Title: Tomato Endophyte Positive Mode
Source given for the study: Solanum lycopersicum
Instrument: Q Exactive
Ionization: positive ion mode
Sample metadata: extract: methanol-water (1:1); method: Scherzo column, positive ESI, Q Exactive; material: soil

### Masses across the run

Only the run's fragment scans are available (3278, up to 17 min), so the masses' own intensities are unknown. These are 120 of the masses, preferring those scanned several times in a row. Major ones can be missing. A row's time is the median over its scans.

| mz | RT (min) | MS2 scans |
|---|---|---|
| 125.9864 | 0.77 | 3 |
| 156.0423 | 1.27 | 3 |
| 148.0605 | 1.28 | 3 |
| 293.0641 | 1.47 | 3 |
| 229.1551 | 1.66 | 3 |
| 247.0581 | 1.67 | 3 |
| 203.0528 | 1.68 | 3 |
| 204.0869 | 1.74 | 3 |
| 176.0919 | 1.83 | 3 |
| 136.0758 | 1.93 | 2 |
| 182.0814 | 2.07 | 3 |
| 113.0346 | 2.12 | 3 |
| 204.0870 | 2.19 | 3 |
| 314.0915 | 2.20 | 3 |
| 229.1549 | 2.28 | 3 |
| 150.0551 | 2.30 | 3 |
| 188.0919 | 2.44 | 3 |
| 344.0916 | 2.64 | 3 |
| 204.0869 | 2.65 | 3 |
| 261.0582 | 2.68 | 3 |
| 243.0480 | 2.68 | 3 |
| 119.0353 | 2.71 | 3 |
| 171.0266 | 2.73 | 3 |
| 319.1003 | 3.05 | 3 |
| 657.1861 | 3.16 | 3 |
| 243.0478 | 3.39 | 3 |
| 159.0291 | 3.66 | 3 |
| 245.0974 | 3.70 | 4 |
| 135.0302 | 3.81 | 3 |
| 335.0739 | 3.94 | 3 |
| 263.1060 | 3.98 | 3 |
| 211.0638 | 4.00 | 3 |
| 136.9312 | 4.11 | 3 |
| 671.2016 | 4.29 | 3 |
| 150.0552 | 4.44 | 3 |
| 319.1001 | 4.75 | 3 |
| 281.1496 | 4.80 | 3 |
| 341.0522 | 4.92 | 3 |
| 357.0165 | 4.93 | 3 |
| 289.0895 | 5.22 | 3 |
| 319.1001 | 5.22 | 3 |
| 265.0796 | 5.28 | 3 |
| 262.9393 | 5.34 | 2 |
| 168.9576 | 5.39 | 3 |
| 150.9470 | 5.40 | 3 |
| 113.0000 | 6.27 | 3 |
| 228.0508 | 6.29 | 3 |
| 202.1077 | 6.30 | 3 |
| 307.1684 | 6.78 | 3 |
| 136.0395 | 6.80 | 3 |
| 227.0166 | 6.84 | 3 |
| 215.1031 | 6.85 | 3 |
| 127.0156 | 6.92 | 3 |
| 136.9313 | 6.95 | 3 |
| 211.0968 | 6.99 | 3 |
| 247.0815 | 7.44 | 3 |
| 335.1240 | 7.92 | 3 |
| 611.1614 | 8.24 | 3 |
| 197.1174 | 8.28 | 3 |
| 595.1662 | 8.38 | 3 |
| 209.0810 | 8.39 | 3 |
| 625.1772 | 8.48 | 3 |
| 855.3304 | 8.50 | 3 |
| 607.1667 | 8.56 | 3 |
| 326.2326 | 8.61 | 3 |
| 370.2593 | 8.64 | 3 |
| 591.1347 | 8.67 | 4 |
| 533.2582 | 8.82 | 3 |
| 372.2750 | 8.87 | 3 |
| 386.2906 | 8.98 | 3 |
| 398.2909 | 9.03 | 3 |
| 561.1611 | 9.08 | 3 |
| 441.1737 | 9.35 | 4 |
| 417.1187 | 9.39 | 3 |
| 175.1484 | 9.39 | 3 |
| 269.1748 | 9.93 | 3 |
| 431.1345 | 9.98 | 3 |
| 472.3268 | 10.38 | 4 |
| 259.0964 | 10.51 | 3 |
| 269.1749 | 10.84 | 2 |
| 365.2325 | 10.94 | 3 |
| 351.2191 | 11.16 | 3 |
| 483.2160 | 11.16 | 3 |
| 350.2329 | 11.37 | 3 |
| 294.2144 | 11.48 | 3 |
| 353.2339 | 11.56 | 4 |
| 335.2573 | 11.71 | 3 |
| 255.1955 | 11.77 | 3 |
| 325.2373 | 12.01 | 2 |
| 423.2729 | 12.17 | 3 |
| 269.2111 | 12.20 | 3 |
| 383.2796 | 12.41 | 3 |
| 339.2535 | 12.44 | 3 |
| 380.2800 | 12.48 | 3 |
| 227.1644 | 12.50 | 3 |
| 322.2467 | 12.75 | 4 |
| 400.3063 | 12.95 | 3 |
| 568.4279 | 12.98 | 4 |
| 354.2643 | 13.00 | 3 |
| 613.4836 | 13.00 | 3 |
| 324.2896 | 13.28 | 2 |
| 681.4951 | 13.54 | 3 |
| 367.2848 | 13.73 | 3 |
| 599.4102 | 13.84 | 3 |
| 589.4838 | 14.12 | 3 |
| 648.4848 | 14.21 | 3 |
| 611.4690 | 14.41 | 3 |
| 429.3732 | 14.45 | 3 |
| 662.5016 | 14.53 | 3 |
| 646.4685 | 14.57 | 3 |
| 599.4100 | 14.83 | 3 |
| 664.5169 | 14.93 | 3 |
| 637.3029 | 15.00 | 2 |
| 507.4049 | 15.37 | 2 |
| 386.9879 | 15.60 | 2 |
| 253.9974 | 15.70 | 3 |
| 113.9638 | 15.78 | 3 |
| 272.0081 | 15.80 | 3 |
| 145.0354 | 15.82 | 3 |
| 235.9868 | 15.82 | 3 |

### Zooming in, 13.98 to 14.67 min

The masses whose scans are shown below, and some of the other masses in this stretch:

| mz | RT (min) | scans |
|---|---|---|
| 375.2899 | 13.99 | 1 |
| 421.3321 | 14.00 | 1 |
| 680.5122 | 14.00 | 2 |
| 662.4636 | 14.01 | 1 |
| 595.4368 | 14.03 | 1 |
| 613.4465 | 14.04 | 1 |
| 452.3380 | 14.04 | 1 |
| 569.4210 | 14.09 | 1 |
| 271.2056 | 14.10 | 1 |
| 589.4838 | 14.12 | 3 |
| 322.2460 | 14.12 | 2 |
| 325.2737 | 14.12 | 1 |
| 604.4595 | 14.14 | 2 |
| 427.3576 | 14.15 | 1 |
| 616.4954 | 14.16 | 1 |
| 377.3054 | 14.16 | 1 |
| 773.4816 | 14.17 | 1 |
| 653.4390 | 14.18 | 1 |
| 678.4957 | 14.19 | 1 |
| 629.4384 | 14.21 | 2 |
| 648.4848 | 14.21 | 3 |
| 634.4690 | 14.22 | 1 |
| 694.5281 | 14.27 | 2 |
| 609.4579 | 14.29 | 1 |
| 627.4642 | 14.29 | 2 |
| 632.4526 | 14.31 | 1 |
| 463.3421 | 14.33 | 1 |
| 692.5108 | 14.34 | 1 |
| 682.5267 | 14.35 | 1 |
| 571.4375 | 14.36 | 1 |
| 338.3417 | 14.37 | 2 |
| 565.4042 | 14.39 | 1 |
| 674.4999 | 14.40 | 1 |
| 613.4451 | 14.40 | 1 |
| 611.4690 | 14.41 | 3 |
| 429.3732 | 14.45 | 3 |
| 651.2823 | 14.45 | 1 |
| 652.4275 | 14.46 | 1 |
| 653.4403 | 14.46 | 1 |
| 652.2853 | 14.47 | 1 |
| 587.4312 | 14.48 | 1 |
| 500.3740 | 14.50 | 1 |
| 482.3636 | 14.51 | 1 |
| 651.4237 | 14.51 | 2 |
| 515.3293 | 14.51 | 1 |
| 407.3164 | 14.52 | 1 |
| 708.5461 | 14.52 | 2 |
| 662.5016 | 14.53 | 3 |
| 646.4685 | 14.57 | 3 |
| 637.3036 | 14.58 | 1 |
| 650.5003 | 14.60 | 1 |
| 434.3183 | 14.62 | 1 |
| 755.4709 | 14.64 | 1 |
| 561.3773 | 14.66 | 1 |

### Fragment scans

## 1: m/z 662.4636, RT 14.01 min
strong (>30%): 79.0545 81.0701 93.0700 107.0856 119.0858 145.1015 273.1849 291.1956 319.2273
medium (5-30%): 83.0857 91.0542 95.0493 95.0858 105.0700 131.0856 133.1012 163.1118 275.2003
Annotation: Tentative composition C38H64NO8+.

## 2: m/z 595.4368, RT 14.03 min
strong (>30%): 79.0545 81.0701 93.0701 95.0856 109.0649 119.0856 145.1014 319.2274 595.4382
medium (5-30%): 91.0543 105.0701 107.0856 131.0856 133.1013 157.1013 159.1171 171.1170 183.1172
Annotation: The ion is C38H59O5+. This ion alone may not settle the call.

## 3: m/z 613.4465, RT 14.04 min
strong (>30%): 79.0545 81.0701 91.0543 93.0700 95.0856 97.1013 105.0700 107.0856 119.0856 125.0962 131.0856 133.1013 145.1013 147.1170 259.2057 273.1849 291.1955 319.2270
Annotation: The ion is C38H61O6+.

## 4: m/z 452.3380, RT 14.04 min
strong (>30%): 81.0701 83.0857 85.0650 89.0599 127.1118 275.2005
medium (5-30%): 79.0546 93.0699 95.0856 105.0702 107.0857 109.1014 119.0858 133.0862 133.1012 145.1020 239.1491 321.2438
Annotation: Tentative composition C26H46NO5+.

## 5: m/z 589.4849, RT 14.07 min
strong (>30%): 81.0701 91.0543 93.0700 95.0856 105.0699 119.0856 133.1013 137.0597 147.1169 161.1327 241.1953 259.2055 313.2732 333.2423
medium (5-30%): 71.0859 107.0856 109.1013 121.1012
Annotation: Tentative composition C37H65O5+. A better scan would help confirm this.

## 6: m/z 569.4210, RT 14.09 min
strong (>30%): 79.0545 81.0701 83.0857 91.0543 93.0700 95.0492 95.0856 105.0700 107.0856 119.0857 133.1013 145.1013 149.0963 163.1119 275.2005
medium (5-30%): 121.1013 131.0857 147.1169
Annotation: The ion is C36H57O5+.

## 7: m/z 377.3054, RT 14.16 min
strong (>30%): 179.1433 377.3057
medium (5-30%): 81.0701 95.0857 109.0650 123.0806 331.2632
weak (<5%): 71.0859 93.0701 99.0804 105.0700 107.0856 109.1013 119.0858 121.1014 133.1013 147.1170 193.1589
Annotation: Ion C24H41O3+, likely [M+H]+ of C24H40O3; structure open. Likely class: Fatty Acyls.
Chance of each structure for C24H40O3 [M+H]+:
  CCCCCc1oc(C=CCCCCCCCCC(=O)OCC)c(C)c1C (in silico) (16%)
  something else (84%)

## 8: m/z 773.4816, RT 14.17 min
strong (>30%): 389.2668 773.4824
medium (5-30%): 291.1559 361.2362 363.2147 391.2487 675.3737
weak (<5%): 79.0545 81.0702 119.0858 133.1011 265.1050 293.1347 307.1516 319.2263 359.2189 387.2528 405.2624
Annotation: By mass alone: 119.0858 C9H11+, 81.0702 C6H9+, 79.0545 C6H7+. No confident formula. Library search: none.

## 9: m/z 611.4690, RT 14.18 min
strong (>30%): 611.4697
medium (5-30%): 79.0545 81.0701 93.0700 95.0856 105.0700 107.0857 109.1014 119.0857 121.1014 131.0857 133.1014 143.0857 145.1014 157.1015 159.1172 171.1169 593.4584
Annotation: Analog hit: DG 36:6 | [M+H]+ | delta -2.0157 | -H2. That gives C39H62O5 ([M+H]+). The link is tentative.

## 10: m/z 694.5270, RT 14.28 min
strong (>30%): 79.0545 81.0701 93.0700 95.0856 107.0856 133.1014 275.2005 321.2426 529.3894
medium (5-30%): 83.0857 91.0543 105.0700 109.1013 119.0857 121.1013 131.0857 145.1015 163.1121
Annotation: Tentative composition C40H72NO8+. A better scan would help confirm this.

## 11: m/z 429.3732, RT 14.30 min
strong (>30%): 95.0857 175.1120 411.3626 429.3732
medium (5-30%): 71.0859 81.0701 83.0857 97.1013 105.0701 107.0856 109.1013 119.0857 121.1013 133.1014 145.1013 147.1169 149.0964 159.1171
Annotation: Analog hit: cholestan-6-oxo-3,5-diol (LMST01010126) | CC(C)CCCC(C)C1CCC2C3CC(=O)C4(O)CC(O)CCC4(C)C3CCC12C | [M+H-H2O]+ | delta +28.0313 | +C2H4. That gives C29H49O2+. The formula is firmer than the structure.

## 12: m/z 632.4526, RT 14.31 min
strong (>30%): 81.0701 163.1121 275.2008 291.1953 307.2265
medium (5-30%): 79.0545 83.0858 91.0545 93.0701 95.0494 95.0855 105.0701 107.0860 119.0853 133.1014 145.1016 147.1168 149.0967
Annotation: By mass alone: 163.1121 C11H15O+, 105.0701 C8H9+, 83.0858 C6H11+, 81.0701 C6H9+, 79.0545 C6H7+. Candidate ion formulas, none certain: C37H62NO7+ 0.82. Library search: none. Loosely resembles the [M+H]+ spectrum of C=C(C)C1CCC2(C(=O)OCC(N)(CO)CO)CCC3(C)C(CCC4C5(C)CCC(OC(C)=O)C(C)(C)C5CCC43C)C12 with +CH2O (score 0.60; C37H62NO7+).

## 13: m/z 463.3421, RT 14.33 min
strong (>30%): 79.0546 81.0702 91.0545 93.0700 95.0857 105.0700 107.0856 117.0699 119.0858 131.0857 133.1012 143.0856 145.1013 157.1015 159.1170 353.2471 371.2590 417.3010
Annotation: Tentative composition C28H47O5+.

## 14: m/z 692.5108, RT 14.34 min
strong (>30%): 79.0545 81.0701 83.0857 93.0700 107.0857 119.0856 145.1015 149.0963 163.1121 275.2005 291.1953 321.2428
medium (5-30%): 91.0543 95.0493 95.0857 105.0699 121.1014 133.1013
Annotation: Tentative composition C40H70NO8+. This ion alone may not settle the call.

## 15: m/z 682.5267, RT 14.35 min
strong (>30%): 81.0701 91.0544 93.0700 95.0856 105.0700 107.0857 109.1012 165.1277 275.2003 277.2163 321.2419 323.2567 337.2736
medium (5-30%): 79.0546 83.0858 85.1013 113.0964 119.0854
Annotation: By mass alone: 165.1277 C11H17O+, 107.0857 C8H11+, 95.0856 C7H11+, 93.0700 C7H9+, 81.0701 C6H9+. Candidate ion formulas, none certain: C39H72NO8+ 0.84. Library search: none.

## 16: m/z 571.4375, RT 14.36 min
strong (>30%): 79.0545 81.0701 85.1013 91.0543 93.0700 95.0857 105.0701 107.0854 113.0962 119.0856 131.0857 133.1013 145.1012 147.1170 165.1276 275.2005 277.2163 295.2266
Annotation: Tentative composition C36H59O5+.

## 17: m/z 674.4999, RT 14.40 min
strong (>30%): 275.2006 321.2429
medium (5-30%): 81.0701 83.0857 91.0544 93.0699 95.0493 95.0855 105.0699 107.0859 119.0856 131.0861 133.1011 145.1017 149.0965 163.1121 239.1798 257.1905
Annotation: Tentative composition C40H68NO7+.

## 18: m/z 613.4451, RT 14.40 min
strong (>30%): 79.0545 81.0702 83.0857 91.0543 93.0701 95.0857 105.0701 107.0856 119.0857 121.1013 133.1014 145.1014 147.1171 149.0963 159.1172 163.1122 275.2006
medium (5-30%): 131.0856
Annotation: The ion is C38H61O6+.

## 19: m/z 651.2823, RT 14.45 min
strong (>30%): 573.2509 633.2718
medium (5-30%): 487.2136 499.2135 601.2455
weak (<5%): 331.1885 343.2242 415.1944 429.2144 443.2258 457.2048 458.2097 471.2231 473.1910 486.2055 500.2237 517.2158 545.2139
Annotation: Ion C37H39N4O7+, likely [M+H]+ of C37H38N4O7; structure open. Likely class: Tetrapyrroles and derivatives.

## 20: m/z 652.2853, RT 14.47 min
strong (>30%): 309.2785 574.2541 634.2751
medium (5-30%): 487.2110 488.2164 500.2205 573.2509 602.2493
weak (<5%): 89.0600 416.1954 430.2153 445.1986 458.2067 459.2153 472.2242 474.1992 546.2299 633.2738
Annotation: Losses from the precursor: H2O to 634.2751. The ion is C37H39N4O7+. What was isolated is the M+1 isotope of that ion.

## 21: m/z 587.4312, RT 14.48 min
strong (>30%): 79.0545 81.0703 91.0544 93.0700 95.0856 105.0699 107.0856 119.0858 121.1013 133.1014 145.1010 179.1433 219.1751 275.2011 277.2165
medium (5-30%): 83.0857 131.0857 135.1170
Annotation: Tentative composition C36H59O6+.

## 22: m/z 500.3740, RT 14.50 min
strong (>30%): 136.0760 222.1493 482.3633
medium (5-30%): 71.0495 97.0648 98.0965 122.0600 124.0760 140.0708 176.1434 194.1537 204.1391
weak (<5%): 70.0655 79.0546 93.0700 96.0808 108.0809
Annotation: The ion is C31H50NO4+.

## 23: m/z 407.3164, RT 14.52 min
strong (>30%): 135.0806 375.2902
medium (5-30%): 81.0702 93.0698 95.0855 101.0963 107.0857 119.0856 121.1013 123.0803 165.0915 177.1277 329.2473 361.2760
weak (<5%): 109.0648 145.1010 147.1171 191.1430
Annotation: The ion is C25H43O4+.

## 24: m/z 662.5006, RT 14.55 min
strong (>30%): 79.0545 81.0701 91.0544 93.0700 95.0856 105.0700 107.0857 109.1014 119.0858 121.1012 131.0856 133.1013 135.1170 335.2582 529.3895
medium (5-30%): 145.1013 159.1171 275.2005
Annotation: Ion C39H68NO7+, likely [M+NH4]+ of C39H64O7; structure open.

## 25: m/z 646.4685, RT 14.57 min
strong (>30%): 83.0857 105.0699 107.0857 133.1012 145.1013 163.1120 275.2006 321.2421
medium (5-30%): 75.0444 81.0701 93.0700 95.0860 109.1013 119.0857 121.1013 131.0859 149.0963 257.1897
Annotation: By mass alone: 163.1120 C11H15O+, 145.1013 C11H13+, 107.0857 C8H11+, 105.0699 C8H9+, 83.0857 C6H11+. Candidate ion formulas, none certain: C38H64NO7+ 0.82. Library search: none.

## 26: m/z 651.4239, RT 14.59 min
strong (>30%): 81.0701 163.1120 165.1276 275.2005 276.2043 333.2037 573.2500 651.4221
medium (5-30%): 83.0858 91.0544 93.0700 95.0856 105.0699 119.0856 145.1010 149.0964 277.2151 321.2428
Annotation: By mass alone: 165.1276 C11H17O+, 163.1120 C11H15O+, 95.0856 C7H11+, 93.0700 C7H9+, 81.0701 C6H9+. Candidate ion formulas, none certain: C38H60NaO7+ 0.08. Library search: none.

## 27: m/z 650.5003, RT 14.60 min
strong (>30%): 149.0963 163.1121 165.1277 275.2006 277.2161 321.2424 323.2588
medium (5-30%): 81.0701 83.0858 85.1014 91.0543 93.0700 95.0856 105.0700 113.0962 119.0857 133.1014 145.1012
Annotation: By mass alone: 165.1277 C11H17O+, 163.1121 C11H15O+, 149.0963 C10H13O+, 105.0700 C8H9+, 95.0856 C7H11+. Candidate ion formulas, none certain: C38H68NO7+ 0.79. The first would be C38H67NO7 as [M+H]+. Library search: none.

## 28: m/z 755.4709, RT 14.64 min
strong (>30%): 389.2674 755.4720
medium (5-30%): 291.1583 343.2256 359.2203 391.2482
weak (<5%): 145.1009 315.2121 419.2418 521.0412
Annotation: Tentative composition C42H68NaO10+.

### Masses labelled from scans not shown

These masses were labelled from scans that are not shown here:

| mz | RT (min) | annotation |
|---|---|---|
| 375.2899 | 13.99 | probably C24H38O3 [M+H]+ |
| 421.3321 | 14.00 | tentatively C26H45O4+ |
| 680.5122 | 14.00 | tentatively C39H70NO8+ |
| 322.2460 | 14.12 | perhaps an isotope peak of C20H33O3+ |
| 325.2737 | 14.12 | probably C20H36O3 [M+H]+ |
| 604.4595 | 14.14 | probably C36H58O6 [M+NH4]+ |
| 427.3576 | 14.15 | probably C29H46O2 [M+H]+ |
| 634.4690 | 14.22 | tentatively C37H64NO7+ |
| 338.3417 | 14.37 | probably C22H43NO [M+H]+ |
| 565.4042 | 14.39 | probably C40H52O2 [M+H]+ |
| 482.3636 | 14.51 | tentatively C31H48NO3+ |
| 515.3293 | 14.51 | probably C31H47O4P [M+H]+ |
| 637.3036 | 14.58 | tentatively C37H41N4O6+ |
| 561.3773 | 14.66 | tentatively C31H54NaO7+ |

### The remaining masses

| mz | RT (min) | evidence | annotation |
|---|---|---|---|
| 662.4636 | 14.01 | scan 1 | tentatively C38H64NO8+ |
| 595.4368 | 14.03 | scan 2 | probably C38H59O5+ |
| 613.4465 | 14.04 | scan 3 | C38H61O6+ |
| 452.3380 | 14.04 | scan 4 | tentatively C26H46NO5+ |
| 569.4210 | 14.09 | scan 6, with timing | probably [M+H-H2O]+ of the molecule that gives 604.4595 (C36H58O6) |
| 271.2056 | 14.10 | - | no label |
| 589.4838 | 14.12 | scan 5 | tentatively C37H65O5+ |
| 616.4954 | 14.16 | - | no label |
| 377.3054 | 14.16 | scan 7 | probably C24H40O3 [M+H]+ |
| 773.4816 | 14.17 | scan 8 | no label |
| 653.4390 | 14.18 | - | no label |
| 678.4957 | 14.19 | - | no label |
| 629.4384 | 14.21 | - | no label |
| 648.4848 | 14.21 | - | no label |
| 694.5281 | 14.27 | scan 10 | tentatively C40H72NO8+ |
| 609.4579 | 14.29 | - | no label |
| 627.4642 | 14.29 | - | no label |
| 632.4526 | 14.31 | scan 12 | no label |
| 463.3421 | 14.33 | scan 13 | tentatively C28H47O5+ |
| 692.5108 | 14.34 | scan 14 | tentatively C40H70NO8+ |
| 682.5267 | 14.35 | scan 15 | no label |
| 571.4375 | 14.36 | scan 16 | tentatively C36H59O5+ |
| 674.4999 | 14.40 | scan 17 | tentatively C40H68NO7+ |
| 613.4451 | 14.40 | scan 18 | C38H61O6+ |
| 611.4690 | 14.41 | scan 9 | probably C39H62O5 [M+H]+ |
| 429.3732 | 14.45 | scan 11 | C29H49O2+ |
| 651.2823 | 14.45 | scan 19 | probably C37H38N4O7 [M+H]+ |
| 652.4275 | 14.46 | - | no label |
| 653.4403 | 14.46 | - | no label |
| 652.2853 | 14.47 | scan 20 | perhaps an isotope peak of C37H39N4O7+ |
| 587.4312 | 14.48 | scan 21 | tentatively C36H59O6+ |
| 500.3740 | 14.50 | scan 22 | C31H50NO4+ |
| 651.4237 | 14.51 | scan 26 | no label |
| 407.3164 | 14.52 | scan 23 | C25H43O4+ |
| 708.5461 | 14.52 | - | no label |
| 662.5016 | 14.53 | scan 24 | probably C39H64O7 [M+NH4]+ |
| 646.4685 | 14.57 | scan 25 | no label |
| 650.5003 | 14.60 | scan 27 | no label |
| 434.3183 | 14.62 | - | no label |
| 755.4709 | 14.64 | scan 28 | tentatively C42H68NaO10+ |

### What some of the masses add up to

- At 14.14 min, 2 masses probably come from one molecule, C36H58O6: 604.4595 [M+NH4]+ and 569.4210 [M+H-H2O]+.